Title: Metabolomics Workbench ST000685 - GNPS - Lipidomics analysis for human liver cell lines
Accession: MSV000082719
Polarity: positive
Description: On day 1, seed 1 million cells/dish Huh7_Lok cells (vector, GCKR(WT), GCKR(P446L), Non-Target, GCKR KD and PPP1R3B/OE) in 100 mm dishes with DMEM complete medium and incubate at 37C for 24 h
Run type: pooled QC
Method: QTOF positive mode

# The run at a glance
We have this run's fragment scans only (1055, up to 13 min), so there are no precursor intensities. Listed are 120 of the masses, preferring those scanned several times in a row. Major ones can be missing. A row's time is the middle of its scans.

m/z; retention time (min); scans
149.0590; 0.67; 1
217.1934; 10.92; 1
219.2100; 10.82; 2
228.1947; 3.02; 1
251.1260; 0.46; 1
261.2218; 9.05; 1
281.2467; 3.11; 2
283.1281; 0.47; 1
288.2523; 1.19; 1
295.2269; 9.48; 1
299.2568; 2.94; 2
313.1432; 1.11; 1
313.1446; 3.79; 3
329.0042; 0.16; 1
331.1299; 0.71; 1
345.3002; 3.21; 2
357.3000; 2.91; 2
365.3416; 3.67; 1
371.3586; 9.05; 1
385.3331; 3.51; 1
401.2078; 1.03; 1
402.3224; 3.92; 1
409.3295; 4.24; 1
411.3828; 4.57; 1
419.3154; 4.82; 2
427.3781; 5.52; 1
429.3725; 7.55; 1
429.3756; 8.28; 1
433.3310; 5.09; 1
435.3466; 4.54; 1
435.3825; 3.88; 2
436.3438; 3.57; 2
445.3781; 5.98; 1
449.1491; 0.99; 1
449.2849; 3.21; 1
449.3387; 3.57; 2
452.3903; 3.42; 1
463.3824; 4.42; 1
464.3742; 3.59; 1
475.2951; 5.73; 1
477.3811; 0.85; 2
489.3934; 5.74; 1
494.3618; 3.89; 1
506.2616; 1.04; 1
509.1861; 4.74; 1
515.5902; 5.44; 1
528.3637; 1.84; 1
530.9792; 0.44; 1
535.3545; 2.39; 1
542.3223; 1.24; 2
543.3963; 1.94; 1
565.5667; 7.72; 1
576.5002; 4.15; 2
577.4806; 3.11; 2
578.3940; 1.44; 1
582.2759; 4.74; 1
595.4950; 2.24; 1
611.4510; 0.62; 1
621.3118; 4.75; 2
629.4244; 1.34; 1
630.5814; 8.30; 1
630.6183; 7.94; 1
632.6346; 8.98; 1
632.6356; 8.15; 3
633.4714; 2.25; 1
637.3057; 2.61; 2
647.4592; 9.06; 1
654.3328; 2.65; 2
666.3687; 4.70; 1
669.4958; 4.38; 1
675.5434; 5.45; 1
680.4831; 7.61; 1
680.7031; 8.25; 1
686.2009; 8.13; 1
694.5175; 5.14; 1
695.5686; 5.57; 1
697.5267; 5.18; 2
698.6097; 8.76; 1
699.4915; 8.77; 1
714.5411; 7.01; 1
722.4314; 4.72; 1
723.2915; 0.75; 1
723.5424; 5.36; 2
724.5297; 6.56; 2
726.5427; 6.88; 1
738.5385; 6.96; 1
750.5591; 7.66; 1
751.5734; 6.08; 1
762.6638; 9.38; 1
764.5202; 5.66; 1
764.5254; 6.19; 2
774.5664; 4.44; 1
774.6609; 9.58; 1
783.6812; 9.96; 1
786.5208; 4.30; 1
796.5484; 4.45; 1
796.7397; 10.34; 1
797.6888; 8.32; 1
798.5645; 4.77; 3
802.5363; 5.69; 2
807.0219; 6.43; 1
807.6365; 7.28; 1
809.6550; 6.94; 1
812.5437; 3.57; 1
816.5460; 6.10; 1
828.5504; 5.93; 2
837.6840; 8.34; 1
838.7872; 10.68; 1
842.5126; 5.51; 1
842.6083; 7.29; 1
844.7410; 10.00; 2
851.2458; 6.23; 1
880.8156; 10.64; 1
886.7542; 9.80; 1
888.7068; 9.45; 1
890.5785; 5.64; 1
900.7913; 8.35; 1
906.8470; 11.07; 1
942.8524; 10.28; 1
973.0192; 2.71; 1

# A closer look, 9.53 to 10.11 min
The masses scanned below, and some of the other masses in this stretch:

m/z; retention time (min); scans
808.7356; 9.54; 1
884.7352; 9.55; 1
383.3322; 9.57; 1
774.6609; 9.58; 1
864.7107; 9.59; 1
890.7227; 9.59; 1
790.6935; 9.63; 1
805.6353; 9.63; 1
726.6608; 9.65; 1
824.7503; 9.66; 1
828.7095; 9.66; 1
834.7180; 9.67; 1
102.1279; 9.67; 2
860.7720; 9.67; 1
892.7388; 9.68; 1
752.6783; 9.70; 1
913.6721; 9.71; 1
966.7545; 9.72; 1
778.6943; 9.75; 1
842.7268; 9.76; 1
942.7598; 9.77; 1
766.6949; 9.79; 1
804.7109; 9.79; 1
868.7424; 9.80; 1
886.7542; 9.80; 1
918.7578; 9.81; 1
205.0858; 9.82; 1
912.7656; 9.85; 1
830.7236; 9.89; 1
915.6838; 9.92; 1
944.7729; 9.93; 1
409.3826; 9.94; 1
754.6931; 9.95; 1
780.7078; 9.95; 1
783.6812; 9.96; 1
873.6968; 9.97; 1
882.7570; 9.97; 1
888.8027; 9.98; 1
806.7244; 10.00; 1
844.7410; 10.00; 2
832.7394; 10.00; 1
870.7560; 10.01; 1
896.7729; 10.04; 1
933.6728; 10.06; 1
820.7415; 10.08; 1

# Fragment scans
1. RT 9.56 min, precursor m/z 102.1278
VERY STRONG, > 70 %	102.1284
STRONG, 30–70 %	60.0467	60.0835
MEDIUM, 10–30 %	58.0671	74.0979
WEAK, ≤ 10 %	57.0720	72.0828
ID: Tentative composition C6H16N+.

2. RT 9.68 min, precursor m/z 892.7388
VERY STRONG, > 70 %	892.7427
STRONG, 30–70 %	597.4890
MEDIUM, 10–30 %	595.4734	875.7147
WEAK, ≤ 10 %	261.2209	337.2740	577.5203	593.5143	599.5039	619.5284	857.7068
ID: Level 3: TG 54:8 | C57H94O6 | [M+NH4]+. Sum composition; the individual chains are not resolved.
Annotated peaks: 261.2209 = C18H29O+; 337.2740 = C21H37O3+; 577.5203 = C37H69O4+; 593.5143 = C37H69O5+; 595.4734 = C39H63O4+; 597.4890 = C39H65O4+; 599.5039 = C39H67O4+; 619.5284 = C39H71O5+; 857.7068 = C57H93O5+ (H2O + NH3 lost); 875.7147 = C57H95O6+ (NH3 lost); 892.7427 = C57H98NO6+ (precursor)

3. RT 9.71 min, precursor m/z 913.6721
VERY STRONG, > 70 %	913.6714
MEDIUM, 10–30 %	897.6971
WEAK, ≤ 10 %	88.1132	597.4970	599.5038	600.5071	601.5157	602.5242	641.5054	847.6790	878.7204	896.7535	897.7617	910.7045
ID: Elutes with scan 2, and the two masses fit one molecule, C57H94O6, as [M+NH4]+ there and [M+K]+ here. So this ion is probably C57H94KO6+.

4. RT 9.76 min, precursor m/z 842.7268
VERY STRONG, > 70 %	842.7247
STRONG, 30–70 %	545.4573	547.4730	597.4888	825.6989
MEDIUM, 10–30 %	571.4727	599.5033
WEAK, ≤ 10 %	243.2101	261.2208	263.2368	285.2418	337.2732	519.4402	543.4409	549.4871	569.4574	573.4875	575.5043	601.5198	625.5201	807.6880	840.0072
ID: triacylglycerol; TG 50:5; C53H92O6; [M+NH4]+.
Annotated peaks: 261.2208 = C18H29O+; 337.2732 = C21H37O3+; 543.4409 = C35H59O4+; 545.4573 = C35H61O4+; 547.4730 = C35H63O4+; 549.4871 = C35H65O4+; 569.4574 = C37H61O4+; 571.4727 = C37H63O4+; 573.4875 = C37H65O4+; 597.4888 = C39H65O4+; 599.5033 = C39H67O4+; 601.5198 = C39H69O4+; 807.6880 = C53H91O5+ (H2O + NH3 lost); 825.6989 = C53H93O6+ (NH3 lost); 842.7247 = C53H96NO6+ (precursor)

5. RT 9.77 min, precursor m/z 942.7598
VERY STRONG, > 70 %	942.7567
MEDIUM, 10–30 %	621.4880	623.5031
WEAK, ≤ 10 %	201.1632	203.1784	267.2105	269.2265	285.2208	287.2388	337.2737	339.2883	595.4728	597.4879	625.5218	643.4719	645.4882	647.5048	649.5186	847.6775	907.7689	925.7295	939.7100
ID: Level 3: TG 58:11 | C61H96O6 | [M+NH4]+.
Annotated peaks: 201.1632 = C15H21+; 203.1784 = C15H23+; 267.2105 = C20H27+; 269.2265 = C20H29+; 285.2208 = C20H29O+; 337.2737 = C21H37O3+; 339.2883 = C21H39O3+; 597.4879 = C39H65O4+; 621.4880 = C41H65O4+; 623.5031 = C41H67O4+; 643.4719 = C43H63O4+; 645.4882 = C43H65O4+; 647.5048 = C43H67O4+; 649.5186 = C43H69O4+; 847.6775 = C55H91O6+ (C6H9N lost); 925.7295 = C61H97O6+ (NH3 lost); 942.7567 = C61H100NO6+ (precursor)

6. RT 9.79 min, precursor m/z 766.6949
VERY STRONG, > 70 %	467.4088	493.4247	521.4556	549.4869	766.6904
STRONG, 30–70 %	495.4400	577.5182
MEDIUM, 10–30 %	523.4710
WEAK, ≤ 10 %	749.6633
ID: Level 3: TG 44:1 | C47H88O6 | [M+NH4]+.
Annotated peaks: 467.4088 = C29H55O4+; 493.4247 = C31H57O4+; 495.4400 = C31H59O4+; 521.4556 = C33H61O4+; 523.4710 = C33H63O4+; 549.4869 = C35H65O4+; 577.5182 = C37H69O4+; 766.6904 = C47H92NO6+ (precursor)

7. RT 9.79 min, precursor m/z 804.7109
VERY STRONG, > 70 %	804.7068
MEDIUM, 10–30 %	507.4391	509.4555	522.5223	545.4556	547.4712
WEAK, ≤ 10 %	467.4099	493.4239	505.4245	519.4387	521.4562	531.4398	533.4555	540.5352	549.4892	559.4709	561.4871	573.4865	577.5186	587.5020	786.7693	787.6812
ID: Ion formula C50H94NO6+; adduct and structure open. Likely class: Glycerolipids.
Annotated peaks: 467.4099 = C29H55O4+; 493.4239 = C31H57O4+; 505.4245 = C32H57O4+; 507.4391 = C32H59O4+; 509.4555 = C32H61O4+; 519.4387 = C33H59O4+; 521.4562 = C33H61O4+; 522.5223 = C34H68NO2+; 531.4398 = C34H59O4+; 533.4555 = C34H61O4+; 540.5352 = C34H70NO3+; 545.4556 = C35H61O4+; 547.4712 = C35H63O4+; 549.4892 = C35H65O4+; 559.4709 = C36H63O4+; 561.4871 = C36H65O4+; 573.4865 = C37H65O4+; 577.5186 = C37H69O4+; 587.5020 = C38H67O4+; 787.6812 = C50H91O6+ (NH3 lost); 804.7068 = C50H94NO6+ (precursor)

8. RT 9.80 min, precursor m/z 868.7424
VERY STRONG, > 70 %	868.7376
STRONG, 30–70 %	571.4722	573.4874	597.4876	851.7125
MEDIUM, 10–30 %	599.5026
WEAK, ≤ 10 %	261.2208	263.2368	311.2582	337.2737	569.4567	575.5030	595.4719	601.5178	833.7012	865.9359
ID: triacylglycerol; TG 52:6; C55H94O6; [M+NH4]+.
Annotated peaks: 261.2208 = C18H29O+; 337.2737 = C21H37O3+; 569.4567 = C37H61O4+; 571.4722 = C37H63O4+; 573.4874 = C37H65O4+; 595.4719 = C39H63O4+; 597.4876 = C39H65O4+; 599.5026 = C39H67O4+; 833.7012 = C55H93O5+ (H2O + NH3 lost); 851.7125 = C55H95O6+ (NH3 lost); 868.7376 = C55H98NO6+ (precursor)

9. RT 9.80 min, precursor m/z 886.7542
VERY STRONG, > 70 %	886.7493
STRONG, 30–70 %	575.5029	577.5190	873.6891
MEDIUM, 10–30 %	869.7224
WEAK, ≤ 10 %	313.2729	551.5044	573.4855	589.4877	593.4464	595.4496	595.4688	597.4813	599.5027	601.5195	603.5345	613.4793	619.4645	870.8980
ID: Ion formula C55H100NO7+; adduct and structure open. Likely class: Glycerolipids.
Annotated peaks: 313.2729 = C19H37O3+; 573.4855 = C37H65O4+; 575.5029 = C37H67O4+; 577.5190 = C37H69O4+; 599.5027 = C39H67O4+; 601.5195 = C39H69O4+; 613.4793 = C39H65O5+; 869.7224 = C55H97O7+ (NH3 lost); 886.7493 = C55H100NO7+ (precursor)

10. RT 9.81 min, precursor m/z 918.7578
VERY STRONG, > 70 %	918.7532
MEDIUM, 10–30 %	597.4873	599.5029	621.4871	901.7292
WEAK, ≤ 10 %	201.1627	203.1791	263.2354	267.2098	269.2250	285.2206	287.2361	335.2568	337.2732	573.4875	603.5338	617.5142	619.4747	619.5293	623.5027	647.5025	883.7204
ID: triacylglycerol; TG 56:9; C59H96O6; [M+NH4]+.
Annotated peaks: 201.1627 = C15H21+; 267.2098 = C20H27+; 269.2250 = C20H29+; 285.2206 = C20H29O+; 287.2361 = C20H31O+; 335.2568 = C21H35O3+; 337.2732 = C21H37O3+; 573.4875 = C37H65O4+; 597.4873 = C39H65O4+; 599.5029 = C39H67O4+; 617.5142 = C39H69O5+; 619.4747 = C41H63O4+; 619.5293 = C39H71O5+; 621.4871 = C41H65O4+; 623.5027 = C41H67O4+; 883.7204 = C59H95O5+ (H2O + NH3 lost); 901.7292 = C59H97O6+ (NH3 lost); 918.7532 = C59H100NO6+ (precursor)

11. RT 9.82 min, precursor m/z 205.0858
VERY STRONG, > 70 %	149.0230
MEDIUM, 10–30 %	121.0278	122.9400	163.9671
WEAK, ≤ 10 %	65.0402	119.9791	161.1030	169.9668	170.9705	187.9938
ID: [M+H-H2O]+ of C12H14O4; probably Monobutyl phthalate, CCCCOC(=O)c1ccccc1C(=O)O or a near isomer. Likely class: Benzene and substituted derivatives.
Possible structures for C12H14O4 [M+H-H2O]+ (probability): 39% Monobutyl phthalate, CCCCOC(=O)c1ccccc1C(=O)O; 61% none of these
Annotated peaks: 121.0278 = C7H5O2+ (C5H8O lost); 149.0230 = C8H5O3+ (C4H8 lost)

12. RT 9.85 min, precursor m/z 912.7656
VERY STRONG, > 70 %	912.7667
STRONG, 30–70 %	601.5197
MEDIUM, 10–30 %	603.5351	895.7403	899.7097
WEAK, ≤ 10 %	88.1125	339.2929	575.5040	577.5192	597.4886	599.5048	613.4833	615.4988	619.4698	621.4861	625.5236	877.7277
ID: Tentative composition C57H102NO7+.
Annotated peaks: 575.5040 = C37H67O4+; 577.5192 = C37H69O4+; 597.4886 = C39H65O4+; 599.5048 = C39H67O4+; 601.5197 = C39H69O4+; 603.5351 = C39H71O4+; 613.4833 = C39H65O5+; 615.4988 = C39H67O5+; 877.7277 = C57H97O6+ (H2O + NH3 lost); 895.7403 = C57H99O7+ (NH3 lost); 912.7667 = C57H102NO7+ (precursor)

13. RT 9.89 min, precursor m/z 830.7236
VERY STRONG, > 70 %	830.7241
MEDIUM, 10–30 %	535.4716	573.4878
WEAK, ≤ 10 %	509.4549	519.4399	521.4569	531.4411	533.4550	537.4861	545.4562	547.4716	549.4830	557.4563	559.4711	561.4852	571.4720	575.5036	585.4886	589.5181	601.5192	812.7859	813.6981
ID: [M+NH4]+ of TG 49:4, C52H92O6 (rule-based lipid annotation).
Annotated peaks: 509.4549 = C32H61O4+; 519.4399 = C33H59O4+; 521.4569 = C33H61O4+; 531.4411 = C34H59O4+; 533.4550 = C34H61O4+; 535.4716 = C34H63O4+; 537.4861 = C34H65O4+; 545.4562 = C35H61O4+; 547.4716 = C35H63O4+; 549.4830 = C35H65O4+; 557.4563 = C36H61O4+; 559.4711 = C36H63O4+; 561.4852 = C36H65O4+; 571.4720 = C37H63O4+; 573.4878 = C37H65O4+; 575.5036 = C37H67O4+; 585.4886 = C38H65O4+; 589.5181 = C38H69O4+; 601.5192 = C39H69O4+; 813.6981 = C52H93O6+ (NH3 lost); 830.7241 = C52H96NO6+ (precursor)

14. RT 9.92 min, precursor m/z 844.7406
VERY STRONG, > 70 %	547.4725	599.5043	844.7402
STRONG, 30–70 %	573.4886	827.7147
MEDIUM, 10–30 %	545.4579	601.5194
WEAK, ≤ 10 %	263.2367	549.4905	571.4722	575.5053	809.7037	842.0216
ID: Lipid: TG 50:4 (C53H94O6, [M+NH4]+).
Annotated peaks: 263.2367 = C18H31O+; 545.4579 = C35H61O4+; 547.4725 = C35H63O4+; 549.4905 = C35H65O4+; 573.4886 = C37H65O4+; 599.5043 = C39H67O4+; 601.5194 = C39H69O4+; 809.7037 = C53H93O5+ (H2O + NH3 lost); 827.7147 = C53H95O6+ (NH3 lost); 844.7402 = C53H98NO6+ (precursor)

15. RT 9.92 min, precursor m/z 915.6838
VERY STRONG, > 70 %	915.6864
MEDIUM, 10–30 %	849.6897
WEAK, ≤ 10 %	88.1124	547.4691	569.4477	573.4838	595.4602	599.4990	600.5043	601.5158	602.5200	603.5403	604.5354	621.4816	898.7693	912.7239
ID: Tentative composition C57H96KO6+. This ion alone may not settle the call.

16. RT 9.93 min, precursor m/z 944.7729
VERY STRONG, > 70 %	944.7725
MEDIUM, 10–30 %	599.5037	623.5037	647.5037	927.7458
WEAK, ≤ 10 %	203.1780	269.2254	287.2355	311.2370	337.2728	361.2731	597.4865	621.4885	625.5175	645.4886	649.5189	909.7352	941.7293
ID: Level 3: TG 58:10 | C61H98O6 | [M+NH4]+.
Annotated peaks: 203.1780 = C15H23+; 269.2254 = C20H29+; 287.2355 = C20H31O+; 311.2370 = C22H31O+; 337.2728 = C21H37O3+; 597.4865 = C39H65O4+; 599.5037 = C39H67O4+; 621.4885 = C41H65O4+; 623.5037 = C41H67O4+; 625.5175 = C41H69O4+; 645.4886 = C43H65O4+; 647.5037 = C43H67O4+; 649.5189 = C43H69O4+; 927.7458 = C61H99O6+ (NH3 lost); 944.7725 = C61H102NO6+ (precursor)

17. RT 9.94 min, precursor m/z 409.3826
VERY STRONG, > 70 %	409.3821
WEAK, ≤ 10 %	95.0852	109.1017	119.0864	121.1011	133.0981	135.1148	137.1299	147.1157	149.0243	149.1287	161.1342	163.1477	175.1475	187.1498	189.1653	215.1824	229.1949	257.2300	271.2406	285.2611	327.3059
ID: Ion formula C30H49+; adduct and structure open.

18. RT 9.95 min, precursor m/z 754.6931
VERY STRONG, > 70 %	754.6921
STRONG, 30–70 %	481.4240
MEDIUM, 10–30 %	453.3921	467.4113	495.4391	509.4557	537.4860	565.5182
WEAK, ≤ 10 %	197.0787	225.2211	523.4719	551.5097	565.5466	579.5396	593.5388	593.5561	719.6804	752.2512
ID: Lipid: TG 43:0 (C46H88O6, [M+NH4]+).
Annotated peaks: 453.3921 = C28H53O4+; 467.4113 = C29H55O4+; 481.4240 = C30H57O4+; 495.4391 = C31H59O4+; 509.4557 = C32H61O4+; 523.4719 = C33H63O4+; 537.4860 = C34H65O4+; 565.5182 = C36H69O4+; 754.6921 = C46H92NO6+ (precursor)

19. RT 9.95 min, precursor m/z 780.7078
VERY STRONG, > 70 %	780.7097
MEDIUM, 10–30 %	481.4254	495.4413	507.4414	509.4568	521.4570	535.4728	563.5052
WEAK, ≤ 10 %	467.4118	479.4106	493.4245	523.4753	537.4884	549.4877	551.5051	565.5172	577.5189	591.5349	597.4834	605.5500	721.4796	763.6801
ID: triacylglycerol; TG 45:1; C48H90O6; [M+NH4]+.
Annotated peaks: 479.4106 = C30H55O4+; 481.4254 = C30H57O4+; 493.4245 = C31H57O4+; 495.4413 = C31H59O4+; 507.4414 = C32H59O4+; 509.4568 = C32H61O4+; 521.4570 = C33H61O4+; 523.4753 = C33H63O4+; 535.4728 = C34H63O4+; 537.4884 = C34H65O4+; 549.4877 = C35H65O4+; 551.5051 = C35H67O4+; 563.5052 = C36H67O4+; 577.5189 = C37H69O4+; 591.5349 = C38H71O4+; 763.6801 = C48H91O6+ (NH3 lost); 780.7097 = C48H94NO6+ (precursor)

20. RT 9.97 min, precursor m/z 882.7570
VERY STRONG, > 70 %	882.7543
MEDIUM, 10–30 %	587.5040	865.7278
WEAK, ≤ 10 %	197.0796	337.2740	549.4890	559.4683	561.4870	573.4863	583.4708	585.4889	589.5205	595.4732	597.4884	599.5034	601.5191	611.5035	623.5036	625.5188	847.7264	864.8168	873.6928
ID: Level 3: TG 53:6 | C56H96O6 | [M+NH4]+.
Annotated peaks: 197.0796 = C10H13O4+; 337.2740 = C21H37O3+; 549.4890 = C35H65O4+; 559.4683 = C36H63O4+; 561.4870 = C36H65O4+; 573.4863 = C37H65O4+; 583.4708 = C38H63O4+; 585.4889 = C38H65O4+; 587.5040 = C38H67O4+; 589.5205 = C38H69O4+; 595.4732 = C39H63O4+; 597.4884 = C39H65O4+; 599.5034 = C39H67O4+; 601.5191 = C39H69O4+; 611.5035 = C40H67O4+; 623.5036 = C41H67O4+; 625.5188 = C41H69O4+; 865.7278 = C56H97O6+ (NH3 lost); 882.7543 = C56H100NO6+ (precursor)

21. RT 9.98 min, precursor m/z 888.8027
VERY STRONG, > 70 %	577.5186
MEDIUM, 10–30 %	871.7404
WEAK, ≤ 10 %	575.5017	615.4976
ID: C56H106NO6+; most likely C56H102O6 as [M+NH4]+. No structure assigned.
Annotated peaks: 577.5186 = C37H69O4+

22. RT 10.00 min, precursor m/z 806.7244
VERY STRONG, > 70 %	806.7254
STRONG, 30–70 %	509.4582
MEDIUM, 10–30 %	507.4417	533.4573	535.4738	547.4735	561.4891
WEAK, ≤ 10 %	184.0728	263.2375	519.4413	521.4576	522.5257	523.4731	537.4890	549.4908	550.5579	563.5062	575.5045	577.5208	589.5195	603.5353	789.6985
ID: Lipid: TG 47:2 (C50H92O6, [M+NH4]+).
Annotated peaks: 263.2375 = C18H31O+; 507.4417 = C32H59O4+; 509.4582 = C32H61O4+; 519.4413 = C33H59O4+; 521.4576 = C33H61O4+; 523.4731 = C33H63O4+; 533.4573 = C34H61O4+; 535.4738 = C34H63O4+; 547.4735 = C35H63O4+; 549.4908 = C35H65O4+; 561.4891 = C36H65O4+; 563.5062 = C36H67O4+; 575.5045 = C37H67O4+; 589.5195 = C38H69O4+; 603.5353 = C39H71O4+; 789.6985 = C50H93O6+ (NH3 lost); 806.7254 = C50H96NO6+ (precursor)

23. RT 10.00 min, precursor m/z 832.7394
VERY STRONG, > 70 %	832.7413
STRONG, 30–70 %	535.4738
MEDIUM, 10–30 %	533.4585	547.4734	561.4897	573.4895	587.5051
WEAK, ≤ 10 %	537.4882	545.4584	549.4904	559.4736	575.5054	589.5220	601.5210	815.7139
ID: [M+NH4]+ of TG 49:3, C52H94O6 (rule-based lipid annotation).
Annotated peaks: 533.4585 = C34H61O4+; 535.4738 = C34H63O4+; 537.4882 = C34H65O4+; 547.4734 = C35H63O4+; 559.4736 = C36H63O4+; 561.4897 = C36H65O4+; 573.4895 = C37H65O4+; 575.5054 = C37H67O4+; 587.5051 = C38H67O4+; 589.5220 = C38H69O4+; 601.5210 = C39H69O4+; 815.7139 = C52H95O6+ (NH3 lost); 832.7413 = C52H98NO6+ (precursor)

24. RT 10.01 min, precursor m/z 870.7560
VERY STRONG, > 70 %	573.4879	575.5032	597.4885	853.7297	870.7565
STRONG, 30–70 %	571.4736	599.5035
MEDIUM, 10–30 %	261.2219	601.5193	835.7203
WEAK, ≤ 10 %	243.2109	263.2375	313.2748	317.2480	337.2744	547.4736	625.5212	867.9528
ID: Lipid: TG 52:5 (C55H96O6, [M+NH4]+).
Annotated peaks: 261.2219 = C18H29O+; 263.2375 = C18H31O+; 313.2748 = C19H37O3+; 317.2480 = C21H33O2+; 337.2744 = C21H37O3+; 547.4736 = C35H63O4+; 571.4736 = C37H63O4+; 573.4879 = C37H65O4+; 575.5032 = C37H67O4+; 597.4885 = C39H65O4+; 599.5035 = C39H67O4+; 601.5193 = C39H69O4+; 835.7203 = C55H95O5+ (H2O + NH3 lost); 853.7297 = C55H97O6+ (NH3 lost); 870.7565 = C55H100NO6+ (precursor)

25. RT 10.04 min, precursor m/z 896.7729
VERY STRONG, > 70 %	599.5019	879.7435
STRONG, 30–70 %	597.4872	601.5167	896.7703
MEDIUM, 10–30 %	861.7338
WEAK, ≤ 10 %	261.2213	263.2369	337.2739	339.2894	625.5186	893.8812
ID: triacylglycerol; TG 54:6; C57H98O6; [M+NH4]+.
Annotated peaks: 261.2213 = C18H29O+; 263.2369 = C18H31O+; 337.2739 = C21H37O3+; 597.4872 = C39H65O4+; 599.5019 = C39H67O4+; 601.5167 = C39H69O4+; 861.7338 = C57H97O5+ (H2O + NH3 lost); 879.7435 = C57H99O6+ (NH3 lost); 896.7703 = C57H102NO6+ (precursor)

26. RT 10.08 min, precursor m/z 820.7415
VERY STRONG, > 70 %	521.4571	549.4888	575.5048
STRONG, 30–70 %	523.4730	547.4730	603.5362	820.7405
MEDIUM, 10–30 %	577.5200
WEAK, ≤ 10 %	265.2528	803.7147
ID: Level 3: TG 48:2 | C51H94O6 | [M+NH4]+.
Annotated peaks: 521.4571 = C33H61O4+; 523.4730 = C33H63O4+; 547.4730 = C35H63O4+; 549.4888 = C35H65O4+; 575.5048 = C37H67O4+; 577.5200 = C37H69O4+; 603.5362 = C39H71O4+; 803.7147 = C51H95O6+ (NH3 lost); 820.7405 = C51H98NO6+ (precursor)

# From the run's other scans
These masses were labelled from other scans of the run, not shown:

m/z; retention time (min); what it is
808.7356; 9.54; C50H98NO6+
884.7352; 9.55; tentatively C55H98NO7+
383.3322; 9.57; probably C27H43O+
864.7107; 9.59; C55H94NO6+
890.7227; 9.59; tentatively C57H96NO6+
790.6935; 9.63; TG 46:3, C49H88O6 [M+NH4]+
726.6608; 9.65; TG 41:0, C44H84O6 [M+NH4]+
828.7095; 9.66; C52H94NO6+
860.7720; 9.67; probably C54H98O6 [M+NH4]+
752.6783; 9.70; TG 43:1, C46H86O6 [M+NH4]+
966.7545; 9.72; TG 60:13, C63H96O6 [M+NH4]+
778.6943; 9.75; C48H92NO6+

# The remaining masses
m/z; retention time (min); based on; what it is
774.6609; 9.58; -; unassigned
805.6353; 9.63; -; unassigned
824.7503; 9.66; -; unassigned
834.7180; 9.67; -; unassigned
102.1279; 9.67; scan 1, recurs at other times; tentatively C6H16N+ (perhaps background, or a peak's tail)
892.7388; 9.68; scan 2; TG 54:8, C57H94O6 [M+NH4]+
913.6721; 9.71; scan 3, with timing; probably [M+K]+ of the molecule that gives 892.7388 (TG 54:8)
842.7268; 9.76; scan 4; TG 50:5, C53H92O6 [M+NH4]+
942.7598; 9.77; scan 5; TG 58:11, C61H96O6 [M+NH4]+
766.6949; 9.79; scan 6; TG 44:1, C47H88O6 [M+NH4]+
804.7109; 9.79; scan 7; C50H94NO6+
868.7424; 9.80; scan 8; TG 52:6, C55H94O6 [M+NH4]+
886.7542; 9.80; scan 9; C55H100NO7+
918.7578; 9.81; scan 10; TG 56:9, C59H96O6 [M+NH4]+
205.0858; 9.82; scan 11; likely Monobutyl phthalate or an isomer, C12H14O4 [M+H-H2O]+, usually a lab contaminant
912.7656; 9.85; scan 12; tentatively C57H102NO7+
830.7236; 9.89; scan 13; TG 49:4, C52H92O6 [M+NH4]+
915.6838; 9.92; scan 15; tentatively C57H96KO6+
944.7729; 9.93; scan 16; TG 58:10, C61H98O6 [M+NH4]+
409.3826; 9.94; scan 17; probably C30H49+
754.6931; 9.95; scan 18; TG 43:0, C46H88O6 [M+NH4]+
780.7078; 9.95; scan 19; TG 45:1, C48H90O6 [M+NH4]+
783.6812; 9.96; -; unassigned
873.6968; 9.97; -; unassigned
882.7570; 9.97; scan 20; TG 53:6, C56H96O6 [M+NH4]+
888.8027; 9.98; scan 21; probably C56H102O6 [M+NH4]+
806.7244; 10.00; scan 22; TG 47:2, C50H92O6 [M+NH4]+
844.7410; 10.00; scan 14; TG 50:4, C53H94O6 [M+NH4]+
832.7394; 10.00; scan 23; TG 49:3, C52H94O6 [M+NH4]+
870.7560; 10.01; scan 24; TG 52:5, C55H96O6 [M+NH4]+
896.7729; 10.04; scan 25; TG 54:6, C57H98O6 [M+NH4]+
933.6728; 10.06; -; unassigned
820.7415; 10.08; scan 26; TG 48:2, C51H94O6 [M+NH4]+

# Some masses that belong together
- At 9.68 min, 2 masses probably come from one molecule, TG 54:8 (C57H94O6): 892.7388 [M+NH4]+ and 913.6721 [M+K]+.